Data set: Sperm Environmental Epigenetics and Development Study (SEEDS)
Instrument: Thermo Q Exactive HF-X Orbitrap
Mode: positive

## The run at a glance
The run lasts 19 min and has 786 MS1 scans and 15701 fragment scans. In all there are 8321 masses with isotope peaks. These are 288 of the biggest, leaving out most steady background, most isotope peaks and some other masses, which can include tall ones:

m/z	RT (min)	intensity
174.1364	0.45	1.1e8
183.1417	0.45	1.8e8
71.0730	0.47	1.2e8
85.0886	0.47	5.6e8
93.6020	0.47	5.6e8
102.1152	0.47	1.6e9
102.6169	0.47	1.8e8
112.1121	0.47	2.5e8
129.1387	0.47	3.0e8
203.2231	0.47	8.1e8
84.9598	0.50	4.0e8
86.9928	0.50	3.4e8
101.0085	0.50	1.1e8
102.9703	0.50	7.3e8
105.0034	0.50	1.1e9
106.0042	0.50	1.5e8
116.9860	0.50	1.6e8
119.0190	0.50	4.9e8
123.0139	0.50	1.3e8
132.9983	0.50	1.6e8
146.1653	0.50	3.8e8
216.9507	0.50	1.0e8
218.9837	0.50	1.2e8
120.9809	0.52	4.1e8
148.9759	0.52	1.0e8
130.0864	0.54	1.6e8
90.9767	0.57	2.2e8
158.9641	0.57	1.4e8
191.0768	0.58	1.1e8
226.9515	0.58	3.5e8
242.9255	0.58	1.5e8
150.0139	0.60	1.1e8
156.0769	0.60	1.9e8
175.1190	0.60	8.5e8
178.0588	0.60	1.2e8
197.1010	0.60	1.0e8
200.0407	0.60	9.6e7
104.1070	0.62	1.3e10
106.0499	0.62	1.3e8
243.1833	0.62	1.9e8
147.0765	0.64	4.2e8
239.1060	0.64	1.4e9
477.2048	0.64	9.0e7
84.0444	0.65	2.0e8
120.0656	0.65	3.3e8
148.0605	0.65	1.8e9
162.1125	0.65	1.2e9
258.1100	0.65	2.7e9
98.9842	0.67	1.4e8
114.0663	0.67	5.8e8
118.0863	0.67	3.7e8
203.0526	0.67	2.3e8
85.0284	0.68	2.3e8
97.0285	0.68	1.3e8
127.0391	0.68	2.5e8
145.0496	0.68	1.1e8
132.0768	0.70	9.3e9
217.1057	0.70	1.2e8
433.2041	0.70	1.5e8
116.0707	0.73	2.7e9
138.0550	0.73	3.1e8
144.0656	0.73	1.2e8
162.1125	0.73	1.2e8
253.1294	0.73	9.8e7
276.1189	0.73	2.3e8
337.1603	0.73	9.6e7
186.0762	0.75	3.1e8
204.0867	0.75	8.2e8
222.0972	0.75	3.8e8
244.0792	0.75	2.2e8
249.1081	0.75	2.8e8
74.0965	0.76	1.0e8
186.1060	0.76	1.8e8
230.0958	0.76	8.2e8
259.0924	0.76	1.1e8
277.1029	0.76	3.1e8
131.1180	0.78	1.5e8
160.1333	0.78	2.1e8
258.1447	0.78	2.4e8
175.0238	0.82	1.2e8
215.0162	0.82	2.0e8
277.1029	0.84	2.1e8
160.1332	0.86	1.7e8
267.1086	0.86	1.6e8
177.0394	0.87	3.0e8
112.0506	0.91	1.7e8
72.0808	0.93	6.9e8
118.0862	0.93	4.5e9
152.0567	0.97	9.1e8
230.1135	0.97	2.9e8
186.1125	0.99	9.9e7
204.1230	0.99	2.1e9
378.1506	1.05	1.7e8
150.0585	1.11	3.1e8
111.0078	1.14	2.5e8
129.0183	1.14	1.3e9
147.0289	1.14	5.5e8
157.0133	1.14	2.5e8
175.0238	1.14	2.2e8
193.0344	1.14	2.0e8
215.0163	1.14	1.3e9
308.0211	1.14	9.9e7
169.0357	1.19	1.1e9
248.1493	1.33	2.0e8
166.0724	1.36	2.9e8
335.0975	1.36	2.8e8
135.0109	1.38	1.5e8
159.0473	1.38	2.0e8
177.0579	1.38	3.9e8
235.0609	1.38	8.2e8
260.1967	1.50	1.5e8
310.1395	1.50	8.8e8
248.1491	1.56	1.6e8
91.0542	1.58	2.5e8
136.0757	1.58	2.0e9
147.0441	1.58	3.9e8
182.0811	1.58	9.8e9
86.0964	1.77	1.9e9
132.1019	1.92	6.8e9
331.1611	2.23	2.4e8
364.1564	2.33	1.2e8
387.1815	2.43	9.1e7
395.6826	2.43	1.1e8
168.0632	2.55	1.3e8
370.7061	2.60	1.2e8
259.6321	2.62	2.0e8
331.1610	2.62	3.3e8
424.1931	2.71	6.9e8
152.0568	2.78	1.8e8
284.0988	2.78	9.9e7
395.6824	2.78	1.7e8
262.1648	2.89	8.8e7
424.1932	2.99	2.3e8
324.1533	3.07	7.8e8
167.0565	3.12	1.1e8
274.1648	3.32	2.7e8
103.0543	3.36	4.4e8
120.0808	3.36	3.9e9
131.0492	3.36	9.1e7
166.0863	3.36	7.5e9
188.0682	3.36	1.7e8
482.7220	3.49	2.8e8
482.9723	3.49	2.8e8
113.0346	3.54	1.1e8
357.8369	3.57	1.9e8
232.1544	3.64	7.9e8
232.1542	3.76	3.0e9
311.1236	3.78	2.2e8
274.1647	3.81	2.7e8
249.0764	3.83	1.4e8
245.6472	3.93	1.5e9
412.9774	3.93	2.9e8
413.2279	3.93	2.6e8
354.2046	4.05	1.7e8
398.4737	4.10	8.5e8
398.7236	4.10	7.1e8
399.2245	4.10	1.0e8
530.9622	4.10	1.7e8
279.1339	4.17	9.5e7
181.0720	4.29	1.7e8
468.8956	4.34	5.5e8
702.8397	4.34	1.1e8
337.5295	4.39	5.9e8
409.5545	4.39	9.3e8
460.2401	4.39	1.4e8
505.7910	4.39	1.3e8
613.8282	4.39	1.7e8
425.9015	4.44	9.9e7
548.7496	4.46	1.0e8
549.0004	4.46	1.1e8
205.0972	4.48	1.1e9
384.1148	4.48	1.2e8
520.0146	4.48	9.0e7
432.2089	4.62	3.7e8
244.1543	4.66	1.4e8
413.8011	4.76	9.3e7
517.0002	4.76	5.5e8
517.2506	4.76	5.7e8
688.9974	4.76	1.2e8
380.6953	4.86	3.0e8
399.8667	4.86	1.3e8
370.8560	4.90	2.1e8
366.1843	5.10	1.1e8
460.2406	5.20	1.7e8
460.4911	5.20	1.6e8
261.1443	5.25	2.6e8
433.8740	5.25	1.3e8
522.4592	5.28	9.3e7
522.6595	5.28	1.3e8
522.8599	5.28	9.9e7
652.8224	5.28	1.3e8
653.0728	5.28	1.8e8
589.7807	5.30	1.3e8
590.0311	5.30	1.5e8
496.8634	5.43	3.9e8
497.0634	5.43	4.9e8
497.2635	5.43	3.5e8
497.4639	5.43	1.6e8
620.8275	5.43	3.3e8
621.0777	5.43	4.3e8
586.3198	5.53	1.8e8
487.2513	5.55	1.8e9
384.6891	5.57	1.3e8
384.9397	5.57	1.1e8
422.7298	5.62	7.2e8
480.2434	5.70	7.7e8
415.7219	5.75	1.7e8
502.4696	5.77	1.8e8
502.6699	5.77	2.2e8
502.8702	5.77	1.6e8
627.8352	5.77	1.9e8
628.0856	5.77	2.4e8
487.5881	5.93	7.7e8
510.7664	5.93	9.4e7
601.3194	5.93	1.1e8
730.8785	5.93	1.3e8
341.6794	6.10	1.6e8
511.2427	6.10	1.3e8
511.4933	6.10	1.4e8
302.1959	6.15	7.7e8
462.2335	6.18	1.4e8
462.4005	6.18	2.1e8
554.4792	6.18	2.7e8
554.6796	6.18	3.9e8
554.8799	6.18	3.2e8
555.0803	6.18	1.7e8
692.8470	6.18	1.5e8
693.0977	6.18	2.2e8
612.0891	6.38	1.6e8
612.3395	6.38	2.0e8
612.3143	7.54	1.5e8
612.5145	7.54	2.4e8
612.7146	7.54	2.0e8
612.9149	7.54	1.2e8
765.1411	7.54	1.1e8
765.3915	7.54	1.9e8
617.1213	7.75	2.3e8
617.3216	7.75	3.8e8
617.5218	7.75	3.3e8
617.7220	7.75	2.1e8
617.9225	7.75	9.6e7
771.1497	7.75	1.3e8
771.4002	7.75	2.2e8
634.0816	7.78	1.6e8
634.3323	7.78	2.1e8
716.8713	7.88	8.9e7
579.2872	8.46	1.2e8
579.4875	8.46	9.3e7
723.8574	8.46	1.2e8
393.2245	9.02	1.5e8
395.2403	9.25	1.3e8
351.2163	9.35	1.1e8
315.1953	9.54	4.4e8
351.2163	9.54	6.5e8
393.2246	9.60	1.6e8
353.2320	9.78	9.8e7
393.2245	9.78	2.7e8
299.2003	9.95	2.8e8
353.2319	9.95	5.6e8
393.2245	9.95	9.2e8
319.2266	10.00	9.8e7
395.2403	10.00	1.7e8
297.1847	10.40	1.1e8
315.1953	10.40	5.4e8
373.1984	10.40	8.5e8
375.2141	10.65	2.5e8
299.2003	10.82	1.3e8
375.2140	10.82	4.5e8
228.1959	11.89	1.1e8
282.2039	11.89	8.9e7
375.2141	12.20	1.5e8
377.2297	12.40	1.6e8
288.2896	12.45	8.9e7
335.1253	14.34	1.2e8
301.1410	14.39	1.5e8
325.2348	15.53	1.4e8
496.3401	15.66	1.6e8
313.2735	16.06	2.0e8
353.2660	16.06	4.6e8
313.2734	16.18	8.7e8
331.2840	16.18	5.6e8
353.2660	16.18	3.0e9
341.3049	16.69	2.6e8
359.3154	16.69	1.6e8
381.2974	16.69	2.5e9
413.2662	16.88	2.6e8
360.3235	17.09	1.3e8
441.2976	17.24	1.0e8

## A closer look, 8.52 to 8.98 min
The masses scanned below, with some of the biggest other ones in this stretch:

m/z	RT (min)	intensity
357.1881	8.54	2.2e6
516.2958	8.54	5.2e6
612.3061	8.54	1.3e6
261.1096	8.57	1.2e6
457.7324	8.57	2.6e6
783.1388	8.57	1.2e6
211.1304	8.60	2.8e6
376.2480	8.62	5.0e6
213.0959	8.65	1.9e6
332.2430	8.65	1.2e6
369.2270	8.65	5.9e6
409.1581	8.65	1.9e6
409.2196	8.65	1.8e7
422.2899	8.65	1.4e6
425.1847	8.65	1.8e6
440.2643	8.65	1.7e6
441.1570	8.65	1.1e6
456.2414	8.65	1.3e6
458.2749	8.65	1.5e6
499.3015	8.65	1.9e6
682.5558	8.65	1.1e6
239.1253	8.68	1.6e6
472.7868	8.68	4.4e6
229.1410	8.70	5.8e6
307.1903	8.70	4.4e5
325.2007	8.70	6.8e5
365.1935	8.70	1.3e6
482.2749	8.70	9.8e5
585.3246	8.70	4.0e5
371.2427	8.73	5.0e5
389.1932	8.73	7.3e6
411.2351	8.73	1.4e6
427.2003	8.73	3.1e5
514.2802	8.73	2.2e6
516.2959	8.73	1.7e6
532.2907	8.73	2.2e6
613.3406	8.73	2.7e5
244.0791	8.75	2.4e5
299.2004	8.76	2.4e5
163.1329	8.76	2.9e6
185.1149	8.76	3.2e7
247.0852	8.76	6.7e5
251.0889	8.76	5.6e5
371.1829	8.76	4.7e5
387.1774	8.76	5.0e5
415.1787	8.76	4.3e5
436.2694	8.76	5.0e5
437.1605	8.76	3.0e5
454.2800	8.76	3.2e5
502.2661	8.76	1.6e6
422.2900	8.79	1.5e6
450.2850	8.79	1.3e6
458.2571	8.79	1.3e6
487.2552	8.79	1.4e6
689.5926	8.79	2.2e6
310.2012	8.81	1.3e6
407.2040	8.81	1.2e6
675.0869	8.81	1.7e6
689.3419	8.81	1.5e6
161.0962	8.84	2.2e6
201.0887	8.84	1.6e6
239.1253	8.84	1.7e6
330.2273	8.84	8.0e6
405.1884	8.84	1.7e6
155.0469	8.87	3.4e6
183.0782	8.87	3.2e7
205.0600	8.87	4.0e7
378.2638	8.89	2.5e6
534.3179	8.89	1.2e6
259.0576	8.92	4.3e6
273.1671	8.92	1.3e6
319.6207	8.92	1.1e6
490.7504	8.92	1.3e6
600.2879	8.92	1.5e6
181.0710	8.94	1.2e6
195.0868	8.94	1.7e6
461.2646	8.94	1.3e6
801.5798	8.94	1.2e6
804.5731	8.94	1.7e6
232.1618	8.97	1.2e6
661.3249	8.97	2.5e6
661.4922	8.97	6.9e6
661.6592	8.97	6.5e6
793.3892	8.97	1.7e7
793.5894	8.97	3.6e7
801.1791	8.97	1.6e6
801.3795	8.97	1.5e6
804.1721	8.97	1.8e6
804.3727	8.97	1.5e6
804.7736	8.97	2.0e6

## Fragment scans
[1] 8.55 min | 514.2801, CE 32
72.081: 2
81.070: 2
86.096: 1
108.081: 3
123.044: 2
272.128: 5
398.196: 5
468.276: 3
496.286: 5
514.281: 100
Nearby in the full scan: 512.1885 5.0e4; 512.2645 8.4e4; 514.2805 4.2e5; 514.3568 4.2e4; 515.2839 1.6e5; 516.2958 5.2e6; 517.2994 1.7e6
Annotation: Ion formula probably C29H40NO7+. This scan alone may not settle the call.
Peak formulas, by exact mass: 72.081: C4H10N+ | 81.070: C6H9+ | 86.096: C5H12N+ | 108.081: C7H10N+ | 123.044: C7H7O2+ | 272.128: C16H18NO3+ | 398.196: C23H28NO5+ | 468.276: C28H38NO5+ (CH2O2 lost) | 514.281: C29H40NO7+ (precursor)

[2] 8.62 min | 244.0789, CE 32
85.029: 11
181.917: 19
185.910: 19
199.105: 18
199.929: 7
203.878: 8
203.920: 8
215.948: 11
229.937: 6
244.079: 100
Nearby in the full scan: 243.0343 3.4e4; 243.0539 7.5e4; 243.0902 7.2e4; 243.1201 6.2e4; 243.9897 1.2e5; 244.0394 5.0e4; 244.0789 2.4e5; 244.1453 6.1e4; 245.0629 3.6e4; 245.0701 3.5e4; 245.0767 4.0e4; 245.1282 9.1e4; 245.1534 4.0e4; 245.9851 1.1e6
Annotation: Ion formula probably C8H15NNaO6+. This scan alone may not settle the call.

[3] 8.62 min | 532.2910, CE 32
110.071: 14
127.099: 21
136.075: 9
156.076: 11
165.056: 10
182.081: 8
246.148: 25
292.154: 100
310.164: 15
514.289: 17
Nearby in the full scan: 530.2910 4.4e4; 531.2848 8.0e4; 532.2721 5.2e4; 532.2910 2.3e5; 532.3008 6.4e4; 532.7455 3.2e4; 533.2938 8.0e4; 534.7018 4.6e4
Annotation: Ion formula probably C29H42NO8+. This ion alone may not settle the call.
Peak formulas, by exact mass: 136.075: C8H10NO+ | 182.081: C9H12NO3+ | 292.154: C16H22NO4+ | 310.164: C16H24NO5+

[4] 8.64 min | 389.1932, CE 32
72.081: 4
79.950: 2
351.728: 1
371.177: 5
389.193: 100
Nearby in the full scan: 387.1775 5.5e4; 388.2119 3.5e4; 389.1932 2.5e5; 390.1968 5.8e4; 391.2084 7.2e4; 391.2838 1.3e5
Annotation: Ion formula probably C20H30NaO6+. This scan alone may not settle the call.

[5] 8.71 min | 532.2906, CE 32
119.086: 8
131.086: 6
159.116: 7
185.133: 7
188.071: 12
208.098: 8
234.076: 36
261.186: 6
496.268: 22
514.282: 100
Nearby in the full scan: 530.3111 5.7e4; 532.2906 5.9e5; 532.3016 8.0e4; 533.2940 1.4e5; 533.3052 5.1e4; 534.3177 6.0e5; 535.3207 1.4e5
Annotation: Ion formula probably C29H42NO8+.
Peak formulas, by exact mass: 119.086: C9H11+ | 131.086: C10H11+ | 159.116: C12H15+ | 185.133: C14H17+ | 188.071: C11H10NO2+ | 208.098: C11H14NO3+ | 234.076: C12H12NO4+ | 261.186: C17H25O2+ | 496.268: C29H38NO6+ (2 H2O lost) | 514.282: C29H40NO7+ (H2O lost)

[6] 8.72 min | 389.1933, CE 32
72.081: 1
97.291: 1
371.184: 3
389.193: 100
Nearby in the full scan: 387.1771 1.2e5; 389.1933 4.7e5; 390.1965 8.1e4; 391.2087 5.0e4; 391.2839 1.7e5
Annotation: Ion formula probably C20H30NaO6+. This scan alone may not settle the call.
Peak formulas, by exact mass: 371.184: C20H28NaO5+ (H2O lost) | 389.193: C20H30NaO6+ (precursor)

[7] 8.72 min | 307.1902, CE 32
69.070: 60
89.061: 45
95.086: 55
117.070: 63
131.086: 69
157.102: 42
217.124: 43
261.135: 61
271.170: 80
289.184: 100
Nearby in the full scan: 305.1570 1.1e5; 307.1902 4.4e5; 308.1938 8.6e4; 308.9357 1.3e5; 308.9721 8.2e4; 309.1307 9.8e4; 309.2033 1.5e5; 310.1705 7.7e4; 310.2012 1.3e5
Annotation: Ion formula C18H27O4+; adduct and structure open.
Peak formulas, by exact mass: 69.070: C5H9+ | 95.086: C7H11+ | 117.070: C9H9+ | 131.086: C10H11+ | 271.170: C18H23O2+ (2 H2O lost)

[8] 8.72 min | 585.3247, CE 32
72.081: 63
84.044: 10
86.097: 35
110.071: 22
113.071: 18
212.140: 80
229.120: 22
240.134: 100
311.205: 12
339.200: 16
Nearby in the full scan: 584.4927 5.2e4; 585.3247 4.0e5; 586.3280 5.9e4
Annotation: Ion formula probably C26H45N6O9+.
Peak formulas, by exact mass: 72.081: C4H10N+ | 84.044: C4H6NO+ | 86.097: C5H12N+ | 110.071: C5H8N3+ | 113.071: C5H9N2O+ | 212.140: C10H18N3O2+ | 229.120: C11H13N6+ | 240.134: C11H18N3O3+

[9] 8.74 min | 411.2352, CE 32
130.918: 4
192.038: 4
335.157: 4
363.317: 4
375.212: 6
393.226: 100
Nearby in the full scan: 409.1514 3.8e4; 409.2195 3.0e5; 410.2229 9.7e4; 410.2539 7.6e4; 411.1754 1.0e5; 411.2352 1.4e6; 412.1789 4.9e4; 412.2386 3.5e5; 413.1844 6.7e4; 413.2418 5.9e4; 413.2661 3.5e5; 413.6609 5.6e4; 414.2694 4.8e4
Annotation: Precursor loses H2O to 393.226. No formula scored well. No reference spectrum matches.

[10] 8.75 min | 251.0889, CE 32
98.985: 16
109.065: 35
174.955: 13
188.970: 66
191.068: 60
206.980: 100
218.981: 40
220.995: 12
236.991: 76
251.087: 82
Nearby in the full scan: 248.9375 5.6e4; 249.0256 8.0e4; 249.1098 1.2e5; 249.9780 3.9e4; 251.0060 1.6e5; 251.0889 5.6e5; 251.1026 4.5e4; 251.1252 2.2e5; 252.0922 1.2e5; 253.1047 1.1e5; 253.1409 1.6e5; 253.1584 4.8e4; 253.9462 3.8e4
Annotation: Precursor loses C2H4O2 to 191.068. Small ions: 109.065 C7H9O+. No formula scored well. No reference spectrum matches.

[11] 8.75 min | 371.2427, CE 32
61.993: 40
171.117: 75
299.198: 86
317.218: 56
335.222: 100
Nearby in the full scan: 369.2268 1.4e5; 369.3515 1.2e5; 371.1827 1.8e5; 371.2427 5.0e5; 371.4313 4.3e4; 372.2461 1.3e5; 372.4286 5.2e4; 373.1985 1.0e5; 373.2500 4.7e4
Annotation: Ion formula C20H35O6+; adduct and structure open.

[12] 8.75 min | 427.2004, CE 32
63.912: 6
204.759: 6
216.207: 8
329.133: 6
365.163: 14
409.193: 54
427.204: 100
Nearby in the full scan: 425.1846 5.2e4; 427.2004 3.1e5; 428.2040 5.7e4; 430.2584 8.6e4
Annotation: Ranked ion formulas (unconfirmed): C27H27N2O3+ 0.15. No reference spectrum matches.

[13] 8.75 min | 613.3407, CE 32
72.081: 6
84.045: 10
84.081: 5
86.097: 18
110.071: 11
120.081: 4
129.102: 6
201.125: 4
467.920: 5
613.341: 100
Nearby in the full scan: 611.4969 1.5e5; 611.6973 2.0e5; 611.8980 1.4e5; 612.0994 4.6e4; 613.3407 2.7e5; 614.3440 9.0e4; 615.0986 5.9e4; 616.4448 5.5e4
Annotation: Small ions: 120.081 C8H10N+, 110.071 C5H8N3+, 86.097 C5H12N+, 84.081 C5H10N+, 84.045 C4H6NO+, 72.081 C4H10N+. Possible markers: 120.081 (phenylalanine immonium), 110.071 (histidine immonium), 86.097 (leucine or isoleucine immonium). No formula scored well. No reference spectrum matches.

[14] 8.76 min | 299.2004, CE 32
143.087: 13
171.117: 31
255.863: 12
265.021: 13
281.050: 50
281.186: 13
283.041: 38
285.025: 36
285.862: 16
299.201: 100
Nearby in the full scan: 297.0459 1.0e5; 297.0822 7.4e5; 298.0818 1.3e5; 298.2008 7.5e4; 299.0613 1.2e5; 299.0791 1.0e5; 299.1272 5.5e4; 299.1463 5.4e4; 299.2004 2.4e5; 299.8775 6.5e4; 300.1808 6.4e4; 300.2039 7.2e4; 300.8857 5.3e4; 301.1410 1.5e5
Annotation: Ion formula C20H27O2+; adduct and structure open. This scan alone may not settle the call. The spectrum may be mixed.

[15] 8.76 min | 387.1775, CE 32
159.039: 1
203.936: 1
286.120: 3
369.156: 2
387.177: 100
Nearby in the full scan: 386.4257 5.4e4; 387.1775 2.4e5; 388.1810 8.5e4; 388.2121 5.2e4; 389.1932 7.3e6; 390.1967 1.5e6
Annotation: Ion formula probably C20H28NaO6+.

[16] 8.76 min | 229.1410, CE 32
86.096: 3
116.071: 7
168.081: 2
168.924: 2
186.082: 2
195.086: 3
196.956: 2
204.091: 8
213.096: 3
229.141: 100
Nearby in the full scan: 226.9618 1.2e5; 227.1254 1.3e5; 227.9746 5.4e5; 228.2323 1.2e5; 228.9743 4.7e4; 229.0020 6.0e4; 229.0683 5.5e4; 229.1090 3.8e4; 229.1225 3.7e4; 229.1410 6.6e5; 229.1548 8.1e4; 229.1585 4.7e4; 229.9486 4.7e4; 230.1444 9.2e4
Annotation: Likely inorganic or metal-containing ion. This scan alone may not settle the call.

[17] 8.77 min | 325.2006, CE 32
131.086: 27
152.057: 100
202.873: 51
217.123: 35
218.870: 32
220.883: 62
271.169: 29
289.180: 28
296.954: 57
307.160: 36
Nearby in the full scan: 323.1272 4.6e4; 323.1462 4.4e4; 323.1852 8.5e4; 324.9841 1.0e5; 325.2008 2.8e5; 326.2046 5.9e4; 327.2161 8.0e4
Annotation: Ion formula probably C18H29O5+. This scan alone may not settle the call. Much of the strong signal is not assigned to this ion.

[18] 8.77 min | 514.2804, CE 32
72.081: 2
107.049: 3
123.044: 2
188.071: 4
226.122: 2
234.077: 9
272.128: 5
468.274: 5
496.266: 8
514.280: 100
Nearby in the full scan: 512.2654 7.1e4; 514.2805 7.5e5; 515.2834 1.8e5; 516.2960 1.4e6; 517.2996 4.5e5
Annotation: Appears at about the same time as scan 5, whose fragments include this mass, so it may be a piece formed before the scan. Going by this scan only: Ion formula probably C29H40NO7+. This scan alone may not settle the call.
Peak formulas, by exact mass: 72.081: C4H10N+ | 107.049: C7H7O+ | 123.044: C7H7O2+ | 188.071: C11H10NO2+ | 226.122: C15H16NO+ | 234.077: C12H12NO4+ | 272.128: C16H18NO3+ | 468.274: C28H38NO5+ (CH2O2 lost) | 514.280: C29H40NO7+ (precursor)

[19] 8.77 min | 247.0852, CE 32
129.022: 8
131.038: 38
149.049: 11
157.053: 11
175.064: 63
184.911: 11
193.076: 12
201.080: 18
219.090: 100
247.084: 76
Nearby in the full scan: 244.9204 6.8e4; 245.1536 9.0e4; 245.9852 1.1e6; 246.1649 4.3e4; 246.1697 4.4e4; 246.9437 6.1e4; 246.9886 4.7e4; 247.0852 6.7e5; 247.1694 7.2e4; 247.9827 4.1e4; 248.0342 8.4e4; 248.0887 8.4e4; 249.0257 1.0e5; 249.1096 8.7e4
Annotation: Precursor loses CO to 219.090, CH2O2 to 201.080. No formula scored well. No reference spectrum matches.

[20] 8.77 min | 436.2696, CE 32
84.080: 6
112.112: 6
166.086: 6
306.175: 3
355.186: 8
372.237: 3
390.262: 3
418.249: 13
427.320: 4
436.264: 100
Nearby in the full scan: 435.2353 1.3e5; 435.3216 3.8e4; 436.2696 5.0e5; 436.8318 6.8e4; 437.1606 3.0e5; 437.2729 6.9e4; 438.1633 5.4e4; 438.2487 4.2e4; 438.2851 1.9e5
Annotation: Small ions: 112.112 C7H14N+, 84.080 C5H10N+. Possible markers: 84.080 (lysine or pipecolate immonium). No formula scored well. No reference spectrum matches.

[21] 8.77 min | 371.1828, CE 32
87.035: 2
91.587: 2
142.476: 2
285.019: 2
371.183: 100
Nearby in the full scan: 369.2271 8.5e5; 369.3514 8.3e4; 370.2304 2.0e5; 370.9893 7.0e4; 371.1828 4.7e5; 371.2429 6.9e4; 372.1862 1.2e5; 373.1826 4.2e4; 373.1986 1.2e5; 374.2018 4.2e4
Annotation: Ion formula C20H28NaO5+; adduct and structure open. This ion alone may not settle the call.

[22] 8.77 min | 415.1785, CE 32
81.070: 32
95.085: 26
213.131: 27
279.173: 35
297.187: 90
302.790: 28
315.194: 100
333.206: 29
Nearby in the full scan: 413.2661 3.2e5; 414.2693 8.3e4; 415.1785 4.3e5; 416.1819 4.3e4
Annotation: Ion formula C20H31O7S+; adduct and structure open. This ion alone may not settle the call.

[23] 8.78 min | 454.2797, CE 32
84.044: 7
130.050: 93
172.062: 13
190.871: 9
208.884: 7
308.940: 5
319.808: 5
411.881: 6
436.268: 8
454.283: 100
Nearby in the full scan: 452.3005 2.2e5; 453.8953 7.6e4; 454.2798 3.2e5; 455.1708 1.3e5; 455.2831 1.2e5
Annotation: Ion formula probably C24H40NO7+. This scan alone may not settle the call.
Peak formulas, by exact mass: 84.044: C4H6NO+ | 130.050: C5H8NO3+ | 454.283: C24H40NO7+ (precursor)

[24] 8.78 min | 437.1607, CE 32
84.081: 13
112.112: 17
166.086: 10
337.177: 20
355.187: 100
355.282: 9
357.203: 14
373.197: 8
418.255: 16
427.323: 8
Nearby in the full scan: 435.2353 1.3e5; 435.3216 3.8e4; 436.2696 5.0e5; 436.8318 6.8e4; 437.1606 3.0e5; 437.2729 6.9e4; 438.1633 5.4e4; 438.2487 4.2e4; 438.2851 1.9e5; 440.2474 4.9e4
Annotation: Precursor loses SO3 to 357.203. Small ions: 112.112 C7H14N+, 84.081 C5H10N+. No formula scored well. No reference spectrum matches.

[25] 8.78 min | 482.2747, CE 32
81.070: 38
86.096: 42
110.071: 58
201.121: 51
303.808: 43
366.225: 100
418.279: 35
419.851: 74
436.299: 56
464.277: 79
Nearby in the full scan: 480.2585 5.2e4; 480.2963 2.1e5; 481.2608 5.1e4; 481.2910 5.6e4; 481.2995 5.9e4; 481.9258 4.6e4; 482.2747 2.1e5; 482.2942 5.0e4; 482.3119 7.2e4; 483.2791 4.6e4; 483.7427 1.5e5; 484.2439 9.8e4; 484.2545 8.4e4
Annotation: Small ions: 110.071 C5H8N3+, 86.096 C5H12N+, 81.070 C6H9+. Possible markers: 110.071 (histidine immonium), 86.096 (leucine or isoleucine immonium). No formula scored well. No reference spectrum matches.

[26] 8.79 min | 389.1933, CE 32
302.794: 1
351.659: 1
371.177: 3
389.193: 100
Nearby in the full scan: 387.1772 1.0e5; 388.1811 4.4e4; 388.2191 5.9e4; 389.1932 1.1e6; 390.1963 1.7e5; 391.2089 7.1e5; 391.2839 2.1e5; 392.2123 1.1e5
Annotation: Ion formula probably C20H30NaO6+. This scan alone may not settle the call.

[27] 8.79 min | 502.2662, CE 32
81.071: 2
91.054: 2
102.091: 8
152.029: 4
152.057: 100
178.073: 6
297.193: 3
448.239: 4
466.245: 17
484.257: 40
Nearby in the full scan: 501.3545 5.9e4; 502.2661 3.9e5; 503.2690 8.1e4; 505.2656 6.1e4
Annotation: Likely formula C25H35N5O6 ([M+H]+, ion C25H36N5O6+).
Ranked candidates for C25H35N5O6 [M+H]+: O=C(CCCC=CCC1C(=O)CC(O)C1C=CC(O)CCCCCO)Nc1nc2[nH]cnc2c(=O)[nH]1 (in silico): 0.16 | other: 0.84
Peak formulas, by exact mass: 102.091: C5H12NO+ | 152.057: C5H6N5O+ | 178.073: C7H8N5O+ | 466.245: C25H32N5O4+ (2 H2O lost) | 484.257: C25H34N5O5+ (H2O lost)

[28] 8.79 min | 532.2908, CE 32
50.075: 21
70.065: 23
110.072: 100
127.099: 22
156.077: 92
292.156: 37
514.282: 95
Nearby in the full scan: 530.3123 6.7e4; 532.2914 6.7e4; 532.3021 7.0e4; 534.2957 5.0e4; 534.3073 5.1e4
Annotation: Ion formula probably C29H42NO8+. This ion alone may not settle the call. The spectrum may be mixed.
Peak formulas, by exact mass: 70.065: C4H8N+ | 514.282: C29H40NO7+ (H2O lost)

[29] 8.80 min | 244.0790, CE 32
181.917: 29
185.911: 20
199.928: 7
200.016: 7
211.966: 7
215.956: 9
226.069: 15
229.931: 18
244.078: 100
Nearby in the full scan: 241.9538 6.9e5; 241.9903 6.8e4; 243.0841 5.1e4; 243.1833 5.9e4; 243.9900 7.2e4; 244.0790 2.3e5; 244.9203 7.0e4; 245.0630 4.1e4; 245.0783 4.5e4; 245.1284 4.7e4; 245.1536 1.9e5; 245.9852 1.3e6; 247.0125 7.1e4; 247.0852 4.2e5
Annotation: Ion formula probably C8H15NNaO6+.

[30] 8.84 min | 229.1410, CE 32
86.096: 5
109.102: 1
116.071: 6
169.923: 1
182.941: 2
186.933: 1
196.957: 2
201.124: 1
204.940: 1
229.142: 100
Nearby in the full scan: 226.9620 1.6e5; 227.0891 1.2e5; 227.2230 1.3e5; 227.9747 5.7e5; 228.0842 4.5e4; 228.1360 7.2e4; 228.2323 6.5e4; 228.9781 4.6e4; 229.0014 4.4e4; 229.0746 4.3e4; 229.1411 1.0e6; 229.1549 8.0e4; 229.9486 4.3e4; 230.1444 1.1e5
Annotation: Likely inorganic or metal-containing ion. This scan alone may not settle the call.

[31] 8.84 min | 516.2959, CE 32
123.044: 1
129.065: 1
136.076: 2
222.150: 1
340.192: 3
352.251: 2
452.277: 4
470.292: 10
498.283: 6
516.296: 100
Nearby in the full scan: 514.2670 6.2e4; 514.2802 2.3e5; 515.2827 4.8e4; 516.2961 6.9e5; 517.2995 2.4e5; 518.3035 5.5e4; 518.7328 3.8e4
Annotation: Likely formula C29H41NO7 ([M+H]+, ion C29H42NO7+).

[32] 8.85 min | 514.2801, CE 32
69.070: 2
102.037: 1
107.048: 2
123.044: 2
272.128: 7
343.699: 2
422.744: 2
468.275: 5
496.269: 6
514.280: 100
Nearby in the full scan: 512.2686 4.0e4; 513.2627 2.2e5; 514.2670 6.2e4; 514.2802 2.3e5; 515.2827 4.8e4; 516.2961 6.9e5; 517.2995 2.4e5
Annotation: Appears at about the same time as scan 5, whose fragments include this mass, so it may be a piece broken off in the ion source. Without that clue: Ion formula C29H40NO7+; adduct and structure open. This scan alone may not settle the call.
Peak formulas, by exact mass: 69.070: C5H9+ | 123.044: C7H7O2+ | 272.128: C16H18NO3+ | 468.275: C28H38NO5+ (CH2O2 lost) | 496.269: C29H38NO6+ (H2O lost) | 514.280: C29H40NO7+ (precursor)

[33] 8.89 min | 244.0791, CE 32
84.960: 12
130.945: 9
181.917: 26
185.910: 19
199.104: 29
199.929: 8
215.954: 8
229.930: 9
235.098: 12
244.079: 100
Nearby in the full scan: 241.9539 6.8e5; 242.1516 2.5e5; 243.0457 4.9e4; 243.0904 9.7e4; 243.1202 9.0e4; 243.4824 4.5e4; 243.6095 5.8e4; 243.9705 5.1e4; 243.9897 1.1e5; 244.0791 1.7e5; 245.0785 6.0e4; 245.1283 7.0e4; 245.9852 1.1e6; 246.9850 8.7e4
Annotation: Ion formula probably C8H15NNaO6+. This scan alone may not settle the call. The spectrum may be mixed.

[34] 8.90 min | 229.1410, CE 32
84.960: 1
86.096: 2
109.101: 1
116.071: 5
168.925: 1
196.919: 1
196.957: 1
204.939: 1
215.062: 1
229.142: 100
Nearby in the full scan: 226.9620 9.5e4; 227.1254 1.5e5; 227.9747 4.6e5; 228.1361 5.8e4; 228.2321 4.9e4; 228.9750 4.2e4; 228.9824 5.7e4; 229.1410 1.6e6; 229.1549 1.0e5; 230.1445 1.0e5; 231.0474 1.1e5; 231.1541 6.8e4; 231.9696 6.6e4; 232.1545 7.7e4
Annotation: Likely inorganic or metal-containing ion. This scan alone may not settle the call.

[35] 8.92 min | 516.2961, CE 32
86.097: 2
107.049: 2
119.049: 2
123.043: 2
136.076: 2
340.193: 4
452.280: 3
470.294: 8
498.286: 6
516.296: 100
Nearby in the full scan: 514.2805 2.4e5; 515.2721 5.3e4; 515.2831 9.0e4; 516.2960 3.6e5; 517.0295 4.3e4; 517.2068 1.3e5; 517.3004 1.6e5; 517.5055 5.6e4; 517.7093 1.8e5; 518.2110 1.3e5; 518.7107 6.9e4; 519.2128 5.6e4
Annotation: Ion formula C29H42NO7+; adduct and structure open. This scan alone may not settle the call.

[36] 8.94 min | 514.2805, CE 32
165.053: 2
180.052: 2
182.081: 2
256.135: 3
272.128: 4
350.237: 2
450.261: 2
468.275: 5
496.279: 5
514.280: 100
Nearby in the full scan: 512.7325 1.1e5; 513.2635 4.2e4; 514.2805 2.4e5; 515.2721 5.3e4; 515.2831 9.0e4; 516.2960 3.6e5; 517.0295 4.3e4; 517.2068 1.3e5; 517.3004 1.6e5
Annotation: This mass peaks at the same time as that of scan 5, whose fragments include this mass, so it may be a piece formed before the scan. Going by this scan only: Ion formula probably C29H40NO7+. This scan alone may not settle the call.
Peak formulas, by exact mass: 182.081: C9H12NO3+ | 272.128: C16H18NO3+ | 450.261: C25H38O7+• | 468.275: C28H38NO5+ (CH2O2 lost) | 514.280: C29H40NO7+ (precursor)

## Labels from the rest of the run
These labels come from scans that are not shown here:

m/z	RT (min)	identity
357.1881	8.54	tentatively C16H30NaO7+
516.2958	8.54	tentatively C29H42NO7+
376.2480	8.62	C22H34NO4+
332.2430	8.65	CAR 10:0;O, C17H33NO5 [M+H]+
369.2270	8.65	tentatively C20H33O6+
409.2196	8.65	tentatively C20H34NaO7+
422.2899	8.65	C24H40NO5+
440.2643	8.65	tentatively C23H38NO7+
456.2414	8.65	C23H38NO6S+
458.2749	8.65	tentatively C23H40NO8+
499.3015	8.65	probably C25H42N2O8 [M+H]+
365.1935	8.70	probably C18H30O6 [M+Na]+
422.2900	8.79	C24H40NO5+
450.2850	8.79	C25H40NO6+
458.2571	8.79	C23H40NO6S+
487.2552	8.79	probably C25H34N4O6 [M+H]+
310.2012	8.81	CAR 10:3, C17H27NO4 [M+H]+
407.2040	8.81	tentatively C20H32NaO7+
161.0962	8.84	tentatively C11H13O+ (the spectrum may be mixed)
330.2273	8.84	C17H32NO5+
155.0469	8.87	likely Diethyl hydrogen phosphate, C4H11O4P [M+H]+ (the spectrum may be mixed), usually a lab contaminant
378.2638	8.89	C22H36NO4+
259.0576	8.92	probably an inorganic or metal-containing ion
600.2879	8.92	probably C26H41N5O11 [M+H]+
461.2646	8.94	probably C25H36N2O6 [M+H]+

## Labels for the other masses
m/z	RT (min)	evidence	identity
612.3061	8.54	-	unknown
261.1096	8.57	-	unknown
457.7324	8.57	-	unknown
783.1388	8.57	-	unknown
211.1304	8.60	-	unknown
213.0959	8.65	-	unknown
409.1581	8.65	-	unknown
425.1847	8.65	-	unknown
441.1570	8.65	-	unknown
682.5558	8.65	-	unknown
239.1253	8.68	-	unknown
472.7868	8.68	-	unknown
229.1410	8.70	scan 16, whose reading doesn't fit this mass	unknown
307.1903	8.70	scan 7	C18H27O4+
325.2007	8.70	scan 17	tentatively C18H29O5+ (the spectrum may be mixed)
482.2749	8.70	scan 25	unknown
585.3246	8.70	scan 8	tentatively C26H45N6O9+
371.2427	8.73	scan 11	probably C20H35O6+
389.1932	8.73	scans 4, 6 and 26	tentatively C20H30NaO6+
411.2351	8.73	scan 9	unknown
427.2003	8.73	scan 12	unknown
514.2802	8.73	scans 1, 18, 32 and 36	tentatively C29H40NO7+
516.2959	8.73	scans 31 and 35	probably C29H41NO7 [M+H]+
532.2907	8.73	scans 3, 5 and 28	tentatively C29H42NO8+
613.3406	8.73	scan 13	unknown
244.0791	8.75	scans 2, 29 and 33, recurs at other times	tentatively C8H15NNaO6+ (perhaps background, or a peak's tail)
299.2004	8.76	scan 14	probably C20H27O2+ (the spectrum may be mixed)
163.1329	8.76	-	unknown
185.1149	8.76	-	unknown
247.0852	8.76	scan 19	unknown
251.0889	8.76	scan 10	unknown
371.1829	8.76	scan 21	probably C20H28NaO5+
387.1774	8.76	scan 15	tentatively C20H28NaO6+
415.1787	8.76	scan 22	probably C20H31O7S+
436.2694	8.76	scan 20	unknown
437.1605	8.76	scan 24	unknown
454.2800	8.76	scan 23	tentatively C24H40NO7+
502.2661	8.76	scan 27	probably C25H35N5O6 [M+H]+
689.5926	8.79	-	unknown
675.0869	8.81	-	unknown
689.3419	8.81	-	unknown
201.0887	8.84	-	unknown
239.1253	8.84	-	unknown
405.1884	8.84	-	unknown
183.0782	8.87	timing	probably [M+Na]+ of the molecule that gives 161.0962 (tentatively C11H12O)
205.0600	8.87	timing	probably [M+2Na-H]+ of the molecule that gives 161.0962 (tentatively C11H12O)
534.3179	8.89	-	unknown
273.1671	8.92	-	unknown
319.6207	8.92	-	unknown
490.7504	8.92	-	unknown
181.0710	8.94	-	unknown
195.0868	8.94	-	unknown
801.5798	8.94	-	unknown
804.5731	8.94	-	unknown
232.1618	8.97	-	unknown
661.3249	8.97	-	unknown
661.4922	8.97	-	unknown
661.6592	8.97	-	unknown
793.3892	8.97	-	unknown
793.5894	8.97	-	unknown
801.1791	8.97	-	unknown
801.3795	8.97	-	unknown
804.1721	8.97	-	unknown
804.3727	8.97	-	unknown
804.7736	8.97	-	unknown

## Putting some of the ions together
- At 8.84 min, 3 masses probably come from one molecule, C11H12O: 161.0962 [M+H]+, 183.0782 [M+Na]+ and 205.0600 [M+2Na-H]+.